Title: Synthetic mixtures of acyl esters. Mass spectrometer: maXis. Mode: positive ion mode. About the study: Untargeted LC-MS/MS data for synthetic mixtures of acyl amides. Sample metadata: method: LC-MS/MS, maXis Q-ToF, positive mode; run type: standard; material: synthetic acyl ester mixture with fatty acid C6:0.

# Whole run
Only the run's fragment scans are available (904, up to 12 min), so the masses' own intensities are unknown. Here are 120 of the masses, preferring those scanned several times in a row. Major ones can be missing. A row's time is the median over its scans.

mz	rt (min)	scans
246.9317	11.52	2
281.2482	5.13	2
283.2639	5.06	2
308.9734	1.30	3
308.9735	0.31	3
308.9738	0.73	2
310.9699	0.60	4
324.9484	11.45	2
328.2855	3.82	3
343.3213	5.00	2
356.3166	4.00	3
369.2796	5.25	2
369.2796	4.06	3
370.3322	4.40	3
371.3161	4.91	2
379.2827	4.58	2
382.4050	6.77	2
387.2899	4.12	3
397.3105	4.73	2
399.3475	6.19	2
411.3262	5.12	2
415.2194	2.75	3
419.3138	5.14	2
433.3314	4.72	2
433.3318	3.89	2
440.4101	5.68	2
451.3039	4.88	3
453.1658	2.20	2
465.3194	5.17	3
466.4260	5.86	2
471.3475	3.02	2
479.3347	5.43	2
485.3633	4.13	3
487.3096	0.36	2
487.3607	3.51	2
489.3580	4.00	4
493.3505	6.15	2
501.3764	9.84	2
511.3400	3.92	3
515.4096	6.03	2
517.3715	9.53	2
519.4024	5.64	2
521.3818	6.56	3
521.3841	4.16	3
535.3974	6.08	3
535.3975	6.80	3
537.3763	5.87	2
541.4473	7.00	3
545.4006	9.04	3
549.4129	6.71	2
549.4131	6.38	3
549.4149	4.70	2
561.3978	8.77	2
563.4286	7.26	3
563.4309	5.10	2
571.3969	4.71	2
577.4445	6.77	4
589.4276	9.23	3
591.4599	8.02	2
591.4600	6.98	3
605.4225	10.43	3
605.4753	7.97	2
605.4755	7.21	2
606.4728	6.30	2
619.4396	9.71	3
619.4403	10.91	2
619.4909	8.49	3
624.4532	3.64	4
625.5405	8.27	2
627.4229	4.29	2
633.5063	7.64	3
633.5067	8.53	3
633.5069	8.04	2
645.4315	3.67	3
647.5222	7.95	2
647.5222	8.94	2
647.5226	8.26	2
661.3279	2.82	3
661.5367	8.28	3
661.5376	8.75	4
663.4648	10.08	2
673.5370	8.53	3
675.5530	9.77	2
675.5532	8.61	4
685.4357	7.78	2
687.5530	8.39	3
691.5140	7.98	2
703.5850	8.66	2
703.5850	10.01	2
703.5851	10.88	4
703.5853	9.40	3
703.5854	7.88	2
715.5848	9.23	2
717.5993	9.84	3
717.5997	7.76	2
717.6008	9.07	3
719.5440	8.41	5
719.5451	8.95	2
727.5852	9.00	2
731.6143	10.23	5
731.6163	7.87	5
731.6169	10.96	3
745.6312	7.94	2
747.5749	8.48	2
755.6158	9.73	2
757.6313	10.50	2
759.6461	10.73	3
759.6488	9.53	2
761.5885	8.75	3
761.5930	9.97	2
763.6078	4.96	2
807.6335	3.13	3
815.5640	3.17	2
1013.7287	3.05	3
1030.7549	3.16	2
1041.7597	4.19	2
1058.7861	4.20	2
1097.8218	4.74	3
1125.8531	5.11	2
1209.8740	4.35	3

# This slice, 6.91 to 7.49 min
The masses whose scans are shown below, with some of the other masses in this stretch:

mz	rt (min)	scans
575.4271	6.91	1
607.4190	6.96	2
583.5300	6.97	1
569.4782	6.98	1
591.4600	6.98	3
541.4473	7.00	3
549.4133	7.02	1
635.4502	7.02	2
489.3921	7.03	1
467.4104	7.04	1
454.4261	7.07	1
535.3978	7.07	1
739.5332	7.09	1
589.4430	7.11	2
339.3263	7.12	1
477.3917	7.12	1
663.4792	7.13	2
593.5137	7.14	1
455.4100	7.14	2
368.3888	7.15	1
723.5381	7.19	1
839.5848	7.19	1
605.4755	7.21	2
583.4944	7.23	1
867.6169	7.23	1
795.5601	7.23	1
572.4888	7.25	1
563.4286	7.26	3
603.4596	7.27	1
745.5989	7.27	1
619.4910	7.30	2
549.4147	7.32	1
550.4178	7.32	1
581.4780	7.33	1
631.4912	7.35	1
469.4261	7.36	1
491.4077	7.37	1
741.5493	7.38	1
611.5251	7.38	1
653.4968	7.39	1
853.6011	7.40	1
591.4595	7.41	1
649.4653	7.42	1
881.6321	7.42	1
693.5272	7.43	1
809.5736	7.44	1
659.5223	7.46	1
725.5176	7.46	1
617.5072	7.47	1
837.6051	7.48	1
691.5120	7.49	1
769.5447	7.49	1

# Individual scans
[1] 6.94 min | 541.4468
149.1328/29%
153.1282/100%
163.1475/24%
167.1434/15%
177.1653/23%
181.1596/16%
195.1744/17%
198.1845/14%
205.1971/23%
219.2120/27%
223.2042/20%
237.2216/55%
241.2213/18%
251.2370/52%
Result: Ion formula probably C32H61O6+.

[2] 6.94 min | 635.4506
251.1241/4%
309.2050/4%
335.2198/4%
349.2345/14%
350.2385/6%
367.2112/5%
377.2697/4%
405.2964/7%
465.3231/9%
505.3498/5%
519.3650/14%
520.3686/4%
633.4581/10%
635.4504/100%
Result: C35H64NaO8+; most likely C35H64O8 as [M+Na]+. No structure assigned. A better scan would help confirm this.
Annotated peaks:
251.1241 C12H20NaO4+
309.2050 C18H29O4+
349.2345 C19H34NaO4+
367.2112 C20H31O6+
377.2697 C23H37O4+
405.2964 C23H42NaO4+
505.3498 C28H50NaO6+
519.3650 C29H52NaO6+
635.4504 C35H64NaO8+ (precursor)

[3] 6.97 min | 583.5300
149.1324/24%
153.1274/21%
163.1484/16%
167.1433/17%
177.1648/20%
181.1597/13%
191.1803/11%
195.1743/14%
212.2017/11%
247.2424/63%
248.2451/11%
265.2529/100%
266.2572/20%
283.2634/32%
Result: [M+H]+ of C36H70O5; a weak lead is 12-(12-hydroxyoctadecanoyloxy)octadecanoic acid, CCCCCCC(O)CCCCCCCCCCC(=O)OC(CCCCCC)CCCCCCCCCCC(=O)O or something close to it.
Annotated peaks:
149.1324 C11H17+
153.1274 C10H17O+
163.1484 C12H19+
167.1433 C11H19O+
195.1743 C13H23O+
247.2424 C18H31+
265.2529 C18H33O+
283.2634 C18H35O2+
Structure candidates for C36H70O5 [M+H]+, most likely first:
12-(12-hydroxyoctadecanoyloxy)octadecanoic acid, CCCCCCC(O)CCCCCCCCCCC(=O)OC(CCCCCC)CCCCCCCCCCC(=O)O (0.23)
12-(7-hydroxyoctadecanoyloxy)octadecanoic acid, CCCCCCCCCCCC(O)CCCCCC(=O)OC(CCCCCC)CCCCCCCCCCC(=O)O (0.08)
2-(12-hydroxyoctadecanoyloxy)octadecanoic acid, CCCCCCCCCCCCCCCCC(OC(=O)CCCCCCCCCCC(O)CCCCCC)C(=O)O (0.08)
2-(18-hydroxyoctadecanoyloxy)octadecanoic acid, CCCCCCCCCCCCCCCCC(OC(=O)CCCCCCCCCCCCCCCCCO)C(=O)O (0.04)
other (0.57)

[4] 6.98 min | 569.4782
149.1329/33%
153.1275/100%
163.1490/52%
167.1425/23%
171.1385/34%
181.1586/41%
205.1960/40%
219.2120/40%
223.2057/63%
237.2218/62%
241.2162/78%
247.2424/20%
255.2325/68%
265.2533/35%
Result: C34H65O6+; most likely C34H64O6 as [M+H]+. No structure assigned.
Annotated peaks:
149.1329 C11H17+
153.1275 C10H17O+
167.1425 C11H19O+
171.1385 C10H19O2+
181.1586 C12H21O+
223.2057 C15H27O+
237.2218 C16H29O+
241.2162 C15H29O2+
247.2424 C18H31+
255.2325 C16H31O2+
265.2533 C18H33O+

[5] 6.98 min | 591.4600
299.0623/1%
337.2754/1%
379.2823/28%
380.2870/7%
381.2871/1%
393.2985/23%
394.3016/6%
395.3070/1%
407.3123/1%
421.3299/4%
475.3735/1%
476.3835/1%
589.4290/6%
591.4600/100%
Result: Comes out with scan 4, and the two masses fit one molecule, C34H64O6, as [M+H]+ there and [M+Na]+ here. The ion is then C34H64NaO6+.
Annotated peaks:
407.3123 C23H44NaO4+
475.3735 C28H52NaO4+
591.4600 C34H64NaO6+ (precursor)

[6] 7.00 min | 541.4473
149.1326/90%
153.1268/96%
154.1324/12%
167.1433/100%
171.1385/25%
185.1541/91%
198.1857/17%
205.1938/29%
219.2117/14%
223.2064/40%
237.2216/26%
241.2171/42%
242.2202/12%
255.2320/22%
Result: The ion is C32H61O6+. Likely class: Fatty Acyls.
Annotated peaks:
149.1326 C11H17+
153.1268 C10H17O+
167.1433 C11H19O+
171.1385 C10H19O2+
185.1541 C11H21O2+
205.1938 C15H25+
237.2216 C16H29O+
255.2320 C16H31O2+

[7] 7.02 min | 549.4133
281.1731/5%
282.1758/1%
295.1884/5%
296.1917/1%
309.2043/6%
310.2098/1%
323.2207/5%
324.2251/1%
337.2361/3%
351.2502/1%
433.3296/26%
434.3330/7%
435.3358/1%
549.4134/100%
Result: Ion formula probably C31H58NaO6+.
Annotated peaks:
295.1884 C15H28NaO4+
323.2207 C19H31O4+
337.2361 C20H33O4+
351.2502 C19H36NaO4+
433.3296 C25H46NaO4+
549.4134 C31H58NaO6+ (precursor)

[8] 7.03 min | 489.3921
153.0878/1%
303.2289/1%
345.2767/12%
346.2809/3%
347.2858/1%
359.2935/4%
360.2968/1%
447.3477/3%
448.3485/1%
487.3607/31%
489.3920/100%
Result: The ion is C29H54NaO4+. Another ion of the same compound would help confirm this.

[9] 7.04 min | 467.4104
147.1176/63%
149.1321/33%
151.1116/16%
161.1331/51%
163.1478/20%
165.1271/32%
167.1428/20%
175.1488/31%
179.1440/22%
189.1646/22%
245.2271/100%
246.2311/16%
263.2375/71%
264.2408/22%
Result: The ion is C29H55O4+. A better scan would help confirm this.

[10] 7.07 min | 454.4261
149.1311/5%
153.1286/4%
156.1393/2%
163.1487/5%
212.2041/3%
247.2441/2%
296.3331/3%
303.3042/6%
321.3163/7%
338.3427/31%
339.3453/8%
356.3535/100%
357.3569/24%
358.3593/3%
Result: Ion formula probably C28H56NO3+. A better scan would help confirm this.

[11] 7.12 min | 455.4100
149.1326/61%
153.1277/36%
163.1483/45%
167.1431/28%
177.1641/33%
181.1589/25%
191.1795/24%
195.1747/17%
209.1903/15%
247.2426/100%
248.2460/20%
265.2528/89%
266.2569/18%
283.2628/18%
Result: C28H55O4+; most likely C28H54O4 as [M+H]+. No structure assigned.
Annotated peaks:
149.1326 C11H17+
153.1277 C10H17O+
163.1483 C12H19+
167.1431 C11H19O+
177.1641 C13H21+
181.1589 C12H21O+
191.1795 C14H23+
195.1747 C13H23O+
209.1903 C14H25O+
247.2426 C18H31+
265.2528 C18H33O+
283.2628 C18H35O2+
Structure candidates for C28H54O4 [M+H]+, most likely first:
2-hexanoyloxydocosanoic acid, CCCCCCCCCCCCCCCCCCCCC(OC(=O)CCCCC)C(=O)O (0.13)
2-tetradecanoyloxytetradecanoic acid, CCCCCCCCCCCCCC(=O)OC(CCCCCCCCCCCC)C(=O)O (0.03)
other (0.84)

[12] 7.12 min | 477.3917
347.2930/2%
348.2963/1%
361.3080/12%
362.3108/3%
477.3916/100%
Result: Elutes with scan 11, and the two masses fit one molecule, C28H54O4, as [M+H]+ there and [M+Na]+ here. [M+Na]+ of C28H54O4; a weak lead is 9-hexanoyloxydocosanoic acid, CCCCCCCCCCCCCC(CCCCCCCC(=O)O)OC(=O)CCCCC or something close to it. Likely class: Fatty Acyls. Another ion of the same compound would help confirm this.
Annotated peaks:
347.2930 C21H40NaO2+
361.3080 C22H42NaO2+
477.3916 C28H54NaO4+ (precursor)

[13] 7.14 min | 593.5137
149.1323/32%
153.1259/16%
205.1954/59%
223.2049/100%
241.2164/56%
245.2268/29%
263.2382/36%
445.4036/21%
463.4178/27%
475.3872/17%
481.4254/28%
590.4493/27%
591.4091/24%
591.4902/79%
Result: Ion formula probably C37H69O5+.
Annotated peaks:
149.1323 C11H17+
205.1954 C15H25+
223.2049 C15H27O+
241.2164 C15H29O2+
245.2268 C18H29+
445.4036 C30H53O2+
481.4254 C30H57O4+

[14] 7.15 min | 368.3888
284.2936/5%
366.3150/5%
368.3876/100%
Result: The ion is C24H50NO+. A better scan would help confirm this.
Annotated peaks:
284.2936 C18H38NO+
368.3876 C24H50NO+ (precursor)
Structure candidates for C24H49NO [M+H]+, most likely first:
14-methyl-N-octylpentadecanamide, CCCCCCCCNC(=O)CCCCCCCCCCCCC(C)C (0.07)
N-hexyloctadecanamide, CCCCCCCCCCCCCCCCCC(=O)NCCCCCC (0.05)
N-octylhexadecanamide, CCCCCCCCCCCCCCCC(=O)NCCCCCCCC (0.04)
other (0.84)

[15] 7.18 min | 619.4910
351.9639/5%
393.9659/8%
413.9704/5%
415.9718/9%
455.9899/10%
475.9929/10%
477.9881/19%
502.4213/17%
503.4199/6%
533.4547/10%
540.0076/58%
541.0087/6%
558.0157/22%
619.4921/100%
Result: The ion is C36H68NaO6+. Another ion of the same compound would help confirm this.

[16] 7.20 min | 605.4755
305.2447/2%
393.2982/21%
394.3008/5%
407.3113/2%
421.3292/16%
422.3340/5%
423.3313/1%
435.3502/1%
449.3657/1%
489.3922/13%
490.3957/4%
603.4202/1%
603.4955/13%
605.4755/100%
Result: C35H66NaO6+; most likely C35H66O6 as [M+Na]+. No structure assigned. A better scan would help confirm this.
Annotated peaks:
305.2447 C18H34NaO2+
407.3113 C23H44NaO4+
489.3922 C29H54NaO4+
605.4755 C35H66NaO6+ (precursor)

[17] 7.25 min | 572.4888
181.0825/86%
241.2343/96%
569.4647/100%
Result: Ion formula probably C33H66NO6+. Some main peaks are unassigned, so the spectrum may be mixed.

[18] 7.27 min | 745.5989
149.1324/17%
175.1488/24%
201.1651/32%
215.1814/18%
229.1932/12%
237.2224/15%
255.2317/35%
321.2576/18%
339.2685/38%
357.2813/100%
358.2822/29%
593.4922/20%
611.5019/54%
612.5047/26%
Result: By mass alone: 149.1324 C11H17+.

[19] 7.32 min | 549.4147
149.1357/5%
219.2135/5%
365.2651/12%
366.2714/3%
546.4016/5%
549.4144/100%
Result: Ion formula probably C31H58NaO6+. A better scan would help confirm this.

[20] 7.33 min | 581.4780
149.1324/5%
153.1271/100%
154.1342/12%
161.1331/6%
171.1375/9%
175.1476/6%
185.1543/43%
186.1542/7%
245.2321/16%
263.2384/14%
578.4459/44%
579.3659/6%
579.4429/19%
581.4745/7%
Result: By mass alone: 153.1271 C10H17O+, 149.1324 C11H17+.

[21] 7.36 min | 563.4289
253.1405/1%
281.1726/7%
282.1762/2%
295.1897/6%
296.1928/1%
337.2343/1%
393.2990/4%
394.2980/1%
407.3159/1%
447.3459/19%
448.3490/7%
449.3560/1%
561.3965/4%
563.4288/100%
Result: The ion is C32H60NaO6+. A better scan would help confirm this.

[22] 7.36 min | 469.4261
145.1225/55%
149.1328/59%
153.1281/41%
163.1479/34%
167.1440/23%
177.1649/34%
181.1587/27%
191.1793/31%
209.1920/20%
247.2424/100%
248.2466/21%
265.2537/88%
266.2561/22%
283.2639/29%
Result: C29H57O4+; most likely C29H56O4 as [M+H]+. No structure assigned.
Annotated peaks:
145.1225 C8H17O2+
149.1328 C11H17+
153.1281 C10H17O+
163.1479 C12H19+
181.1587 C12H21O+
191.1793 C14H23+
247.2424 C18H31+
283.2639 C18H35O2+

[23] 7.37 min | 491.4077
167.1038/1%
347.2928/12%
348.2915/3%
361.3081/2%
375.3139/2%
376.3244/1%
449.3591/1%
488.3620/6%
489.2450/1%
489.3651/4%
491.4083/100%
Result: Appears at about the same time as scan 22, and together they fit one molecule, C29H56O4, as [M+H]+ there and [M+Na]+ here. That would make the ion C29H56NaO4+.

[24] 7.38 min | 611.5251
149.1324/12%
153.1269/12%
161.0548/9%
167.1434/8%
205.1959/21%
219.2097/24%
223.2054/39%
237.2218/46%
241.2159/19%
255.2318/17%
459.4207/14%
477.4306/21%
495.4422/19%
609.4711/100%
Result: Ion formula probably C37H71O6+.
Annotated peaks:
149.1324 C11H17+
153.1269 C10H17O+
167.1434 C11H19O+
219.2097 C16H27+
223.2054 C15H27O+
237.2218 C16H29O+
241.2159 C15H29O2+
255.2318 C16H31O2+
477.4306 C31H57O3+
495.4422 C31H59O4+

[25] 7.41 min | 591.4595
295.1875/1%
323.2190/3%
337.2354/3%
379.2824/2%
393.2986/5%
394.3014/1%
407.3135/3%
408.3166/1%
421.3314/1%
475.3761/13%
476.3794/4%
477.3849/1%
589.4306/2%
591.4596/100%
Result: Ion formula probably C34H64NaO6+. Another ion of the same compound would help confirm this.
Annotated peaks:
295.1875 C15H28NaO4+
323.2190 C17H32NaO4+
421.3314 C26H45O4+
475.3761 C28H52NaO4+
591.4596 C34H64NaO6+ (precursor)

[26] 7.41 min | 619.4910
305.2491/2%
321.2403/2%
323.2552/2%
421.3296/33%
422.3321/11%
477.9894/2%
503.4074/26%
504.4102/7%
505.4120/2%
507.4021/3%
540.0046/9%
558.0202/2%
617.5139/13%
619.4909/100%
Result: Ion formula probably C36H68NaO6+. Another ion of the same compound would help confirm this.
Annotated peaks:
323.2552 C18H36NaO3+
503.4074 C30H56NaO4+
619.4909 C36H68NaO6+ (precursor)

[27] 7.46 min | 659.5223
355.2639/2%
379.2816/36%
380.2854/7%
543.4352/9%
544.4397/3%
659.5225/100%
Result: Ion formula probably C39H72NaO6+.
Annotated peaks:
355.2639 C24H35O2+
379.2816 C21H40NaO4+
543.4352 C33H60NaO4+
659.5225 C39H72NaO6+ (precursor)
Structure candidates for C39H72O6 [M+Na]+, most likely first:
CCCCCCC(O)CC=CCCCCCCCC(=O)OCCCOC(=O)CCCCCCCC=CCC(O)CCCCCC (0.24)
CCCCCCC(O)CC=CCCCCCCCC(=O)OCC(C)OC(=O)CCCCCCCC=CCC(O)CCCCCC (0.07)
CCCCCCCCC1OC1CCCCCCCC(=O)OCC(C)OC(=O)CCCCCCCC1OC1CCCCCCCC (0.05)
other (0.64)

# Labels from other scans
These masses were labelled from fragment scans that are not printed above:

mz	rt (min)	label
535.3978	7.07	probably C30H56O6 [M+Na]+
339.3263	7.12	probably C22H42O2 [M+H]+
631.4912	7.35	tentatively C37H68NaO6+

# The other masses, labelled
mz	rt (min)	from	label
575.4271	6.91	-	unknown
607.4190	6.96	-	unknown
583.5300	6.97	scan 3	tentatively 12-(12-hydroxyoctadecanoyloxy)octadecanoic acid or an isomer, C36H70O5 [M+H]+, usually a lab contaminant
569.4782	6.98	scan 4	probably C34H64O6 [M+H]+
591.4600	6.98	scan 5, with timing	probably [M+Na]+ of the molecule that gives 569.4782 (C34H64O6)
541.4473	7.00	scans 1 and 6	tentatively C32H61O6+
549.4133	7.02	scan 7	tentatively C31H58NaO6+
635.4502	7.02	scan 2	probably C35H64O8 [M+Na]+
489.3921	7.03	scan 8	probably C29H54NaO4+
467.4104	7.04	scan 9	probably C29H55O4+
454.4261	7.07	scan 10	tentatively C28H56NO3+
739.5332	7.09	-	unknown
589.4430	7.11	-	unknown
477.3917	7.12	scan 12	tentatively 9-hexanoyloxydocosanoic acid or an isomer, C28H54O4 [M+Na]+
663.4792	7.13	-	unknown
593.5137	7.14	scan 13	tentatively C37H69O5+
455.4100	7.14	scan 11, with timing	probably [M+H]+ of the molecule that gives 477.3917 (tentatively 9-hexanoyloxydocosanoic acid or an isomer)
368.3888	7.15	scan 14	probably C24H50NO+
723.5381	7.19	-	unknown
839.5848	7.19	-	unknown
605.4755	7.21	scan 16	probably C35H66O6 [M+Na]+
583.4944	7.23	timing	probably [M+H]+ of the molecule that gives 605.4755 (C35H66O6)
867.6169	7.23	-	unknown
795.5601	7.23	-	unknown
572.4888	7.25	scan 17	tentatively C33H66NO6+ (the spectrum may be mixed)
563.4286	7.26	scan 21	probably C32H60NaO6+
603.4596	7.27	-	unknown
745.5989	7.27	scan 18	unknown
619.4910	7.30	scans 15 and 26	probably C36H68NaO6+
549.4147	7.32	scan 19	tentatively C31H58NaO6+
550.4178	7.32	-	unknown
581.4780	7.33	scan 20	unknown
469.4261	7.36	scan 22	probably C29H56O4 [M+H]+
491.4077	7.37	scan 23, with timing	probably [M+Na]+ of the molecule that gives 469.4261 (C29H56O4)
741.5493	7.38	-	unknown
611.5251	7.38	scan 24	tentatively C37H71O6+
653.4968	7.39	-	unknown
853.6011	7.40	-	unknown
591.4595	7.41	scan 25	tentatively C34H64NaO6+
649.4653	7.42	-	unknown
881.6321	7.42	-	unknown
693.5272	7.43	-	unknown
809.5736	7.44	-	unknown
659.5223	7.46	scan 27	tentatively C39H72NaO6+
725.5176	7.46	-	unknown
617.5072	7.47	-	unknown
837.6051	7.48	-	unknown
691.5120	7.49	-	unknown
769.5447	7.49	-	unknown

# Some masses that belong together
- At 6.98 min, 2 masses probably come from one molecule, C34H64O6: 569.4782 [M+H]+ and 591.4600 [M+Na]+.
- At 7.12 min, 2 masses probably come from one molecule, tentatively 9-hexanoyloxydocosanoic acid or an isomer (C28H54O4): 477.3917 [M+Na]+ and 455.4100 [M+H]+.
- At 7.21 min, 2 masses probably come from one molecule, C35H66O6: 605.4755 [M+Na]+ and 583.4944 [M+H]+.
- At 7.36 min, 2 masses probably come from one molecule, C29H56O4: 469.4261 [M+H]+ and 491.4077 [M+Na]+.